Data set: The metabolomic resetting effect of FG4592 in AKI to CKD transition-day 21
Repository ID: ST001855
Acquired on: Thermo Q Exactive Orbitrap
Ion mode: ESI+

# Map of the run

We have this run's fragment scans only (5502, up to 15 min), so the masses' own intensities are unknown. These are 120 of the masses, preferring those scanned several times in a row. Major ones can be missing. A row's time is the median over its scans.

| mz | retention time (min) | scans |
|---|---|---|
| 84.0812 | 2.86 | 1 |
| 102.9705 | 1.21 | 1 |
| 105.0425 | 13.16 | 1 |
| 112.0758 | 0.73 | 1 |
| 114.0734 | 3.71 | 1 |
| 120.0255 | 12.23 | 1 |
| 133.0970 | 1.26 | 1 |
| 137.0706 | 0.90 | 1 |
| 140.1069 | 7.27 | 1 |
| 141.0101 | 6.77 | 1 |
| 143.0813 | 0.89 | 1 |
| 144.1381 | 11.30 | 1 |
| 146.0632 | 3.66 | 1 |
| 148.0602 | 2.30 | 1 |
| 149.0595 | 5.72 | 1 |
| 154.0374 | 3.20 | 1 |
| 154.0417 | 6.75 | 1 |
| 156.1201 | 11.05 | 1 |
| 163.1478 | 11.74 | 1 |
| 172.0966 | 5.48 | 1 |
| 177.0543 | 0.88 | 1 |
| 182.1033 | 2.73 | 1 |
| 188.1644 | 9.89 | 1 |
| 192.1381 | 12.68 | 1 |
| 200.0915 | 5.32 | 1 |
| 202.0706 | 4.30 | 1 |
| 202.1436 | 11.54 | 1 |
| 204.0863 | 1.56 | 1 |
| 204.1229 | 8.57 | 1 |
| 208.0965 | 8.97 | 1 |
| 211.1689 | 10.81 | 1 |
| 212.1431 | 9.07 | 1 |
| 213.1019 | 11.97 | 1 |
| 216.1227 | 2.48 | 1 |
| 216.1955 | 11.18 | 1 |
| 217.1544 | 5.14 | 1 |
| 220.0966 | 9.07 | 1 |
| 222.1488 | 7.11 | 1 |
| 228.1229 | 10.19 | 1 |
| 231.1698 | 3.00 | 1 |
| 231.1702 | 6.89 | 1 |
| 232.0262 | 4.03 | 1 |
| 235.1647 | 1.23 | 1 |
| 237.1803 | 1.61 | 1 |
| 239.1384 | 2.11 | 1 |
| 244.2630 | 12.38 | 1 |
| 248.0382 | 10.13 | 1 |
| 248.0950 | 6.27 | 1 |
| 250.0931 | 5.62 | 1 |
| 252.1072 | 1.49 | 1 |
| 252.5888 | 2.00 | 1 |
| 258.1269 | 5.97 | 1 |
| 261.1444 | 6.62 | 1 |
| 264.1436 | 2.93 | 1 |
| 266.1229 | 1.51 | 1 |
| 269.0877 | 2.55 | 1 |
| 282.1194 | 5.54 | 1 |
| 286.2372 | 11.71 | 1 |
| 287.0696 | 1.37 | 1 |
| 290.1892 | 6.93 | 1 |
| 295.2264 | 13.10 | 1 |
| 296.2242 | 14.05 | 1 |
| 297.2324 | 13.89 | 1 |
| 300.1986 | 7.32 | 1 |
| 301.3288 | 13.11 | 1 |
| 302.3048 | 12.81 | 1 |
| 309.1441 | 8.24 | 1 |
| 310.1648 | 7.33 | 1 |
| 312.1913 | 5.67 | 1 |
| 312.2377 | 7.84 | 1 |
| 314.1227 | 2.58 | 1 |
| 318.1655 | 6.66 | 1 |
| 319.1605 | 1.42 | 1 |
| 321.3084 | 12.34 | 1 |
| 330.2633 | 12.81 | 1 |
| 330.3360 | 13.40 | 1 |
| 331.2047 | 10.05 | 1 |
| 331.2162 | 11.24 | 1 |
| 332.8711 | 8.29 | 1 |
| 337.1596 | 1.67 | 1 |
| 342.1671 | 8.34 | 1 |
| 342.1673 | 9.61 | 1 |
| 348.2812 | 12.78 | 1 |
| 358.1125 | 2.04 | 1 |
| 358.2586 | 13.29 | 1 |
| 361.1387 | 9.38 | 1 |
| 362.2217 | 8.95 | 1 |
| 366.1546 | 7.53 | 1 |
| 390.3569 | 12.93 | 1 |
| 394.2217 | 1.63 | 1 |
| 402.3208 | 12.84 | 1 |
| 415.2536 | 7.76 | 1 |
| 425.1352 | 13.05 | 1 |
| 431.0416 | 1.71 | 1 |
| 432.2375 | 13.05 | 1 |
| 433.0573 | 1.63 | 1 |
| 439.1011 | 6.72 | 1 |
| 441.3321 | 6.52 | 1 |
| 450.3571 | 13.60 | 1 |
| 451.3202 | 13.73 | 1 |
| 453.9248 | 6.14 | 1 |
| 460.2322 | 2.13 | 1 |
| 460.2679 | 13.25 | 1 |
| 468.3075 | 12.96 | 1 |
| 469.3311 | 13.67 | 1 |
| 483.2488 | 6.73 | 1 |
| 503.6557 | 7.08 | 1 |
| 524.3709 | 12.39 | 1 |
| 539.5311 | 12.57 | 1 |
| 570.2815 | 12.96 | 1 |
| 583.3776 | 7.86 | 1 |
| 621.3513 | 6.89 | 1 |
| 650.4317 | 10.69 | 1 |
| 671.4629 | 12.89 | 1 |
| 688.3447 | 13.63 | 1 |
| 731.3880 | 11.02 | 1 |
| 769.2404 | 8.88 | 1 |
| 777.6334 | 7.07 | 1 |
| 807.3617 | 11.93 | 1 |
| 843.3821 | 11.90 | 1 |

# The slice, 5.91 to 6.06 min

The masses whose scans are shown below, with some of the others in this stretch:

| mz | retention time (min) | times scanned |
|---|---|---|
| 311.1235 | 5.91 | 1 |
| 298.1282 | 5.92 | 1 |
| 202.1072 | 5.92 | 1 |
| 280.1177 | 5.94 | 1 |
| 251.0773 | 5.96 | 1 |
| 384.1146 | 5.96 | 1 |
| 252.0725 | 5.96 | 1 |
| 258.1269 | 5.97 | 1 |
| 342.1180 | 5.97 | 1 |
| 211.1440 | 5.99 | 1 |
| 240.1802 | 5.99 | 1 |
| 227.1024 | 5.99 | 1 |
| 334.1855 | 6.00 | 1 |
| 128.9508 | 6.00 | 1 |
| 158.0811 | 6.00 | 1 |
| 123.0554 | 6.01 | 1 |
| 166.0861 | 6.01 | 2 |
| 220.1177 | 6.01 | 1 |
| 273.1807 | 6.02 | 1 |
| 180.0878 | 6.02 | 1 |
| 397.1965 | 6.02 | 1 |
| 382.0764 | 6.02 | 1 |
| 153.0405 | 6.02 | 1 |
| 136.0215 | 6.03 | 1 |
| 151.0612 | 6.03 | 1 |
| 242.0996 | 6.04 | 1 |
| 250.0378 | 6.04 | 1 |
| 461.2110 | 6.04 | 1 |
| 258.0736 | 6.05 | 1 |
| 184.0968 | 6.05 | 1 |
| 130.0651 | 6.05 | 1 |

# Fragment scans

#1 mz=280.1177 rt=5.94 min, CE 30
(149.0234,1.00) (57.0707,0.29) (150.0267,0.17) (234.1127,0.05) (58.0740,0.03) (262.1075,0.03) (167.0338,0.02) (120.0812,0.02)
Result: Ion formula C14H18NO5+; adduct and structure open. (p = 0.99)

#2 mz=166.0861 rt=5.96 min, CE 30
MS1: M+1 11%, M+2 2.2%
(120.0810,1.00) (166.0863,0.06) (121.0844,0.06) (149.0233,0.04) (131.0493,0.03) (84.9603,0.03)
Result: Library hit: Phenylalanine; C9H11NO2; [M+H]+; NC(Cc1ccccc1)C(=O)O. Stereochemistry is not determined. Compound class: Carboxylic acids and derivatives.

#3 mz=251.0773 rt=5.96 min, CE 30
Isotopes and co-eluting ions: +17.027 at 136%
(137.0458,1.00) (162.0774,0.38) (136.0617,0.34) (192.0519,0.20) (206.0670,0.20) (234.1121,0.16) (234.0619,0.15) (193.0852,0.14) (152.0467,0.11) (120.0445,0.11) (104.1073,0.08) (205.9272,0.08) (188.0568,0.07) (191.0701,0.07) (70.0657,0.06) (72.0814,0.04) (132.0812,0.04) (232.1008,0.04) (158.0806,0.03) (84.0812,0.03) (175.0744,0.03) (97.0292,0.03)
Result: Ion formula C10H11N4O4+; adduct and structure open. This scan alone may not settle the call.

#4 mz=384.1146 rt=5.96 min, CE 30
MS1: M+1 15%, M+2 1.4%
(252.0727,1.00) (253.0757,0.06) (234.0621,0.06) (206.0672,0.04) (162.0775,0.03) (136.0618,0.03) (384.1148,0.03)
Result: Putatively S-N6-succinyladenosine (C14H17N5O8, [M+H]+): O=C(O)CC(Nc1ncnc2c1ncn2C1OC(CO)C(O)C1O)C(=O)O Isomers are not excluded. Class: Nucleosides, nucleotides, and analogues > Purine nucleosides.

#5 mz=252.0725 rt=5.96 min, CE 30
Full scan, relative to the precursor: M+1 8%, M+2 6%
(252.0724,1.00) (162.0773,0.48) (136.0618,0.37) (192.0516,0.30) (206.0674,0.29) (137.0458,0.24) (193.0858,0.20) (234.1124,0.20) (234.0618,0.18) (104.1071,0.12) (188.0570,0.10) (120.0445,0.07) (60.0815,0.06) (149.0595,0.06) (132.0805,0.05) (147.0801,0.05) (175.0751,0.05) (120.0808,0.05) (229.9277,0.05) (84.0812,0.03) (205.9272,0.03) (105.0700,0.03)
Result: Ion formula C9H10N5O4+; adduct and structure open. (p = 1.00) Likely class: Carboxylic acids and derivatives.

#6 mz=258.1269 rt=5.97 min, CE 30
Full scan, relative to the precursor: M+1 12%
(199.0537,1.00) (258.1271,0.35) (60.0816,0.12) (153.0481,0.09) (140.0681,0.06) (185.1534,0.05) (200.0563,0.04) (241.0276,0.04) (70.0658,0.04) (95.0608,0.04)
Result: Neutral losses: C3H9N to 199.0537. Candidate ion formulas, none certain: C11H20N3O2S+, score 0.67. If right, neutral C11H19N3O2S, [M+H]+. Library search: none.

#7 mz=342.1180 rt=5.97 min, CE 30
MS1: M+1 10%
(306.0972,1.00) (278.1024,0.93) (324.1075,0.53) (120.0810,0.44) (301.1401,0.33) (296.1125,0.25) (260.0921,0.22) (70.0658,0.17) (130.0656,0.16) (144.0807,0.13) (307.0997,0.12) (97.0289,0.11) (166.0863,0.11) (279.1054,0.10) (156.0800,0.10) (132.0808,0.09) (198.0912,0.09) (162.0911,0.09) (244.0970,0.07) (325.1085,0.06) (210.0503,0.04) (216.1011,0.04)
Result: Ion C15H20NO8+, likely [M+H]+ of C15H19NO8; structure open. (p = 0.98). Likely class: Carboxylic acids and derivatives.
Candidates for C15H19NO8 [M+H]+, with the chance of each: O=C(O)C(Cc1ccccc1)NC(=O)C1OC(O)C(O)C(O)C1O (in silico): 15%; O=C(O)C(Cc1ccccc1)NCC(=O)C(O)C(O)C(O)C(=O)O: 5%; none of these: 80%

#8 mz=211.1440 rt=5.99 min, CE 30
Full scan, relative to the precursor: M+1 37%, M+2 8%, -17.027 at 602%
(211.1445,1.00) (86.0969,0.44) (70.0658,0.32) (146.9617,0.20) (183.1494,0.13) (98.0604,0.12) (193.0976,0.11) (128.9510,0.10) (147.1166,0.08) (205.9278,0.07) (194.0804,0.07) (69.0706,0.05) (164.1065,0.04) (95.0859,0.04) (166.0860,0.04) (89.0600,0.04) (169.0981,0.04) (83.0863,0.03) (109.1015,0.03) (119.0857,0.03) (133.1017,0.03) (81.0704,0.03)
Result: Neutral losses: CO to 183.1494. Small ions: 147.1166 C11H15+, 98.0604 C5H8NO+, 86.0969 C5H12N+, 70.0658 C4H8N+, 69.0706 C5H9+. Often a marker: 86.0969 (leucine or isoleucine immonium), 70.0658 (proline immonium); isomers are possible. Formula: undetermined. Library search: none.

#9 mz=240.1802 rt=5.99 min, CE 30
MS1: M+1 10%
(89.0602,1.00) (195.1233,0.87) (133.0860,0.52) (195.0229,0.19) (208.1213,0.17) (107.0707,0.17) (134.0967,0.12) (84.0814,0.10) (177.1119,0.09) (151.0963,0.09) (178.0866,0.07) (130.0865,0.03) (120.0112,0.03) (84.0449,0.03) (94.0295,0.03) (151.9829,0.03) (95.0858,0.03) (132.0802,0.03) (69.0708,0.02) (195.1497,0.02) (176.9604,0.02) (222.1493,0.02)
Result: Neutral losses: C2H7N to 195.1233. Likely 3,6,9,12-Tetraoxatetradecan-1-ol, CCOCCOCCOCCOCCO (C10H22O5, [M+NH4]+). (p = 0.70). Likely class: Organooxygen compounds.
Candidates for C10H22O5 [M+NH4]+, with the chance of each: 3,6,9,12-Tetraoxatetradecan-1-ol, CCOCCOCCOCCOCCO: 70%; none of these: 30%

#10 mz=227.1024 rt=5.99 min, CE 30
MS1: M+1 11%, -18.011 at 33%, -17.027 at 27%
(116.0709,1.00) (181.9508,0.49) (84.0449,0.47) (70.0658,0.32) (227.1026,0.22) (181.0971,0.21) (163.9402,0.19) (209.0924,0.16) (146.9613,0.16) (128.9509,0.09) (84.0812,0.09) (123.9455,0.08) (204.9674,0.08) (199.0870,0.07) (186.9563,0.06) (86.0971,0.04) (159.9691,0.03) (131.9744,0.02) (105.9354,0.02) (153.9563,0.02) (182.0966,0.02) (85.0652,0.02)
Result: Neutral losses: H2O to 209.0924, CH2O2 to 181.0971. [M+H]+ of C10H14N2O4; a weak lead is PyroGlu-Pro, O=C1CCC(C(=O)N2CCCC2C(=O)O)N1 or something close to it. (p = 0.51). Likely class: Carboxylic acids and derivatives.
Candidates, with the chance of each: PyroGlu-Pro, O=C1CCC(C(=O)N2CCCC2C(=O)O)N1 as [M+H]+: 14%; CC1=NC(C(=O)N2CCCC2C(=O)O)CO1 as [M+H]+: 5%; Glu-Pro, NC(CCC(=O)O)C(=O)N1CCCC1C(=O)O as [M+H-H2O]+: 5%; none of these: 76%

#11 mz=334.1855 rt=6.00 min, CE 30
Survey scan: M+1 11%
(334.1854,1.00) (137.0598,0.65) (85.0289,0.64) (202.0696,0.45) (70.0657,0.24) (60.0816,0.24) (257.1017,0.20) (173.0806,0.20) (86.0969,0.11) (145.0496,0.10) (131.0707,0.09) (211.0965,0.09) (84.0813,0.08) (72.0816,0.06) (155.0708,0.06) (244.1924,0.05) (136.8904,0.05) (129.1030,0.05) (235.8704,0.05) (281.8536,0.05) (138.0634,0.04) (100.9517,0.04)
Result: Likely the lipid CAR 8:1;O3 (C15H27NO7, [M+H]+). (p = 0.81)

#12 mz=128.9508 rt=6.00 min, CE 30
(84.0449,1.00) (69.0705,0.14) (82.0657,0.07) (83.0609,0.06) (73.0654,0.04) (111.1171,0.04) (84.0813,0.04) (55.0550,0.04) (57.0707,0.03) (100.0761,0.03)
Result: Formula: undetermined. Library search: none. The spectrum may be mixed.

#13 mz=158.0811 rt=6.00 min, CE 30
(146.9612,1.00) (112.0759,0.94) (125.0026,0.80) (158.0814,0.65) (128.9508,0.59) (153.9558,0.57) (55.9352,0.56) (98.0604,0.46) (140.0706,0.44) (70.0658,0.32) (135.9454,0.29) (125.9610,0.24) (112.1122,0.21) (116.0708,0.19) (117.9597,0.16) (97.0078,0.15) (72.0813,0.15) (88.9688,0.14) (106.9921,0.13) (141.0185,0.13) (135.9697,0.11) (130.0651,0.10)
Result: Neutral losses: H2O to 140.0706, CH2O2 to 112.0759, C2H4O2 to 98.0604. Ion formula C7H12NO3+; adduct and structure open. The spectrum may be mixed.

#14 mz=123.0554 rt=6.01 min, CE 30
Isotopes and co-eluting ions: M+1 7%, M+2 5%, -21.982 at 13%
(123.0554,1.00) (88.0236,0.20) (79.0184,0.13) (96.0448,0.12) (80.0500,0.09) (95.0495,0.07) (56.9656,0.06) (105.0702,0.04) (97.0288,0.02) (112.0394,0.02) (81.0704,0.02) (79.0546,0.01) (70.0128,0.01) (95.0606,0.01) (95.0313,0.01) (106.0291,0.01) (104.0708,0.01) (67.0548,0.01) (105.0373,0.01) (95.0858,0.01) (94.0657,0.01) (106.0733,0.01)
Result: Neutral losses: HCN to 96.0448, HNCO to 80.0500. Ion formula C6H7N2O+; adduct and structure open.

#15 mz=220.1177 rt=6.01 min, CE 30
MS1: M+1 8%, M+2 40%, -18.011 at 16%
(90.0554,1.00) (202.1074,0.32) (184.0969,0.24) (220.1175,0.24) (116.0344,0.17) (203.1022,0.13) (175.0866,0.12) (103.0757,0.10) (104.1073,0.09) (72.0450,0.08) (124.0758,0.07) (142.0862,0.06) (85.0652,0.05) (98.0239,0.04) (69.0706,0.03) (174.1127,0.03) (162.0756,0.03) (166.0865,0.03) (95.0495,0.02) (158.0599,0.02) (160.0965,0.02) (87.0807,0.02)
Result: pantothenic acid, C9H17NO5, [M+H]+, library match (level 2). SMILES CC(C)(CO)C(O)C(=O)NCCC(=O)O. Belongs to Organic oxygen compounds / Organooxygen compounds.

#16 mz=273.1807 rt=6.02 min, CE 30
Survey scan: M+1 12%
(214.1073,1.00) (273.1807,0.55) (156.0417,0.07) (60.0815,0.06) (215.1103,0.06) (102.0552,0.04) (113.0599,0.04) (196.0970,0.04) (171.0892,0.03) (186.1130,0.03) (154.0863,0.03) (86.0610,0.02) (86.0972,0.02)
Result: Tentative composition C13H25N2O4+. (p = 0.64)

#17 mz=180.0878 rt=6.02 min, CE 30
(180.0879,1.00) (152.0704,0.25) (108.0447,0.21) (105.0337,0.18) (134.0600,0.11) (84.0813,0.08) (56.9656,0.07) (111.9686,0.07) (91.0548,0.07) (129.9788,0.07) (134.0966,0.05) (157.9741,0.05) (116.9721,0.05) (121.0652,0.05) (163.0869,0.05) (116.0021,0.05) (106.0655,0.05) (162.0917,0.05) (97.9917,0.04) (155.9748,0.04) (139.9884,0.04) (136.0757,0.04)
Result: Tentative composition C7H10N5O+. This spectrum alone may not be enough to confirm it. The spectrum may be mixed.

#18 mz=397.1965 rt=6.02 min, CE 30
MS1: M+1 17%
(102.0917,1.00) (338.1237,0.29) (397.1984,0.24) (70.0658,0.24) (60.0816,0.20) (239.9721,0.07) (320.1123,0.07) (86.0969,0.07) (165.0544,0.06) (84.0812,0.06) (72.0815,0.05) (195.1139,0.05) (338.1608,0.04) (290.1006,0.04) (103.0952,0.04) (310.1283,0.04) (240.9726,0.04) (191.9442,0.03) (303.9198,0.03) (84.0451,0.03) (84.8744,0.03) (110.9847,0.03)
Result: Neutral losses: C3H9N to 338.1237. Small ions: 102.0917 C5H12NO+, 86.0969 C5H12N+, 84.0812 C5H10N+, 70.0658 C4H8N+. Often a marker: 70.0658 (proline immonium); isomers are possible. Candidate ion formulas, none certain: C19H29N2O7+, score 0.63. If right, neutral C19H28N2O7, [M+H]+. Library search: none.

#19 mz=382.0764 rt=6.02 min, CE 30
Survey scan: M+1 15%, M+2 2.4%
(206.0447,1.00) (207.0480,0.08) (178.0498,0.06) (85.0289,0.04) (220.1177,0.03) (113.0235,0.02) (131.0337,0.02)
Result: Ion C16H16NO10+, likely [M+H]+ of C16H15NO10; structure open. (p = 0.98) Likely class: Organooxygen compounds.

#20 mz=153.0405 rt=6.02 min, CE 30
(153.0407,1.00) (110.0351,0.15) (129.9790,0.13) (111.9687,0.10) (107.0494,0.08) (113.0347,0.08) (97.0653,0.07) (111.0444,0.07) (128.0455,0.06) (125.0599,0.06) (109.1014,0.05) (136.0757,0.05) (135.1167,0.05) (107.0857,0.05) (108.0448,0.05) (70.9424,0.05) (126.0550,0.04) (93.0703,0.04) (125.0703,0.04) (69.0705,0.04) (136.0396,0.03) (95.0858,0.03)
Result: Neutral losses: HNCO to 110.0351. Tentative composition C5H5N4O2+. This scan alone may not settle the call. The spectrum may be mixed.

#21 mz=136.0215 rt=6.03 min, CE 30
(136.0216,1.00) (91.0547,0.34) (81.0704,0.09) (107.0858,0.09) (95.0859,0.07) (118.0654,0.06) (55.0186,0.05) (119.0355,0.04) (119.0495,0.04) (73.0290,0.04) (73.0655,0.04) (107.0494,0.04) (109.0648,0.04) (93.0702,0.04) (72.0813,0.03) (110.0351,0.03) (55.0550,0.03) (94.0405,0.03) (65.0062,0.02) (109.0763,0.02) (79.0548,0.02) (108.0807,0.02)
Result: Formula: undetermined. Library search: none. The spectrum may be mixed.

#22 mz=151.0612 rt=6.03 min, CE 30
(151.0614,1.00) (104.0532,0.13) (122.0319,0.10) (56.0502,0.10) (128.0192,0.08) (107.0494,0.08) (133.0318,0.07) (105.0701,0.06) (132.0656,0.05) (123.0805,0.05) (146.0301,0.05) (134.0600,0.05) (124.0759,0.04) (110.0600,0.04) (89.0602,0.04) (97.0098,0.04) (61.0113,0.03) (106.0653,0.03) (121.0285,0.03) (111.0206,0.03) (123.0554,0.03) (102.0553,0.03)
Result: Tentative composition C6H7N4O+. This spectrum alone may not be enough to confirm it. The spectrum may be mixed.

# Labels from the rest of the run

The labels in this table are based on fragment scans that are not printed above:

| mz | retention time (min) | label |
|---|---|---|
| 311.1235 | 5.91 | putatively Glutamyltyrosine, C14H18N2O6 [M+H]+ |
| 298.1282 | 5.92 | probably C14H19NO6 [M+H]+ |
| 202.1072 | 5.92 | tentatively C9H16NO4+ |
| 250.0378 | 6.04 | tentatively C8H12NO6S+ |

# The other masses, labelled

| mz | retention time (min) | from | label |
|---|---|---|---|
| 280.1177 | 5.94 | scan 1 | C14H18NO5+ |
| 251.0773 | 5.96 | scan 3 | probably C10H11N4O4+ |
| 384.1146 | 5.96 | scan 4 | putatively S-N6-succinyladenosine, C14H17N5O8 [M+H]+ |
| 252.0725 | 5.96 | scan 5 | C9H10N5O4+ |
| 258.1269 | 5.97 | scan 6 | unassigned |
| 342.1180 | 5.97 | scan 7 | probably C15H19NO8 [M+H]+ |
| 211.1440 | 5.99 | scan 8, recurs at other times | unassigned (perhaps background, or a peak's tail) |
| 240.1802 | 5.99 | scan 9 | likely 3,6,9,12-Tetraoxatetradecan-1-ol, C10H22O5 [M+NH4]+, usually a lab contaminant |
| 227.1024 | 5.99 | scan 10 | tentatively PyroGlu-Pro or an isomer, C10H14N2O4 [M+H]+ |
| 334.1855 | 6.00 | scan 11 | likely CAR 8:1;O3, C15H27NO7 [M+H]+ |
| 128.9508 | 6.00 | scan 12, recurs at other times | unassigned (perhaps background, or a peak's tail) |
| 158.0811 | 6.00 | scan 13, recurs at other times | probably C7H12NO3+ (the spectrum may be mixed) (perhaps background, or a peak's tail) |
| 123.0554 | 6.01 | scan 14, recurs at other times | probably C6H7N2O+ (perhaps background, or a peak's tail) |
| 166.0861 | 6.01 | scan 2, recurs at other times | putatively Phenylalanine, C9H11NO2 [M+H]+ (perhaps background, or a peak's tail) |
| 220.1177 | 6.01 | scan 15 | putatively pantothenic acid, C9H17NO5 [M+H]+ |
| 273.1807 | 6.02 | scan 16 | tentatively C13H25N2O4+ |
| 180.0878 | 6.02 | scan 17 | tentatively C7H10N5O+ (the spectrum may be mixed) |
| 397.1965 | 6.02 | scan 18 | unassigned |
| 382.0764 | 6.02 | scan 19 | probably C16H15NO10 [M+H]+ |
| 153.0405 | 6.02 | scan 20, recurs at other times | tentatively C5H5N4O2+ (the spectrum may be mixed) (perhaps background, or a peak's tail) |
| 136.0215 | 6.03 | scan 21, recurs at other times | unassigned (perhaps background, or a peak's tail) |
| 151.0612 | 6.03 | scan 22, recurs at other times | tentatively C6H7N4O+ (the spectrum may be mixed) (perhaps background, or a peak's tail) |
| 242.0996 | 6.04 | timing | probably [M+Na]+ of the molecule that gives 220.1177 (putatively pantothenic acid) |
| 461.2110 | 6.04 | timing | probably [2M+Na]+ of the molecule that gives 220.1177 (putatively pantothenic acid) |
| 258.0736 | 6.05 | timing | probably [M+K]+ of the molecule that gives 220.1177 (putatively pantothenic acid) |
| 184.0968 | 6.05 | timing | probably [M+H-2H2O]+ of the molecule that gives 220.1177 (putatively pantothenic acid) |
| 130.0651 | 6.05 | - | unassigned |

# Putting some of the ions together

- At 6.01 min, 5 masses probably come from one molecule, putatively pantothenic acid (C9H17NO5): 220.1177 [M+H]+, 242.0996 [M+Na]+, 258.0736 [M+K]+, 184.0968 [M+H-2H2O]+ and 461.2110 [2M+Na]+.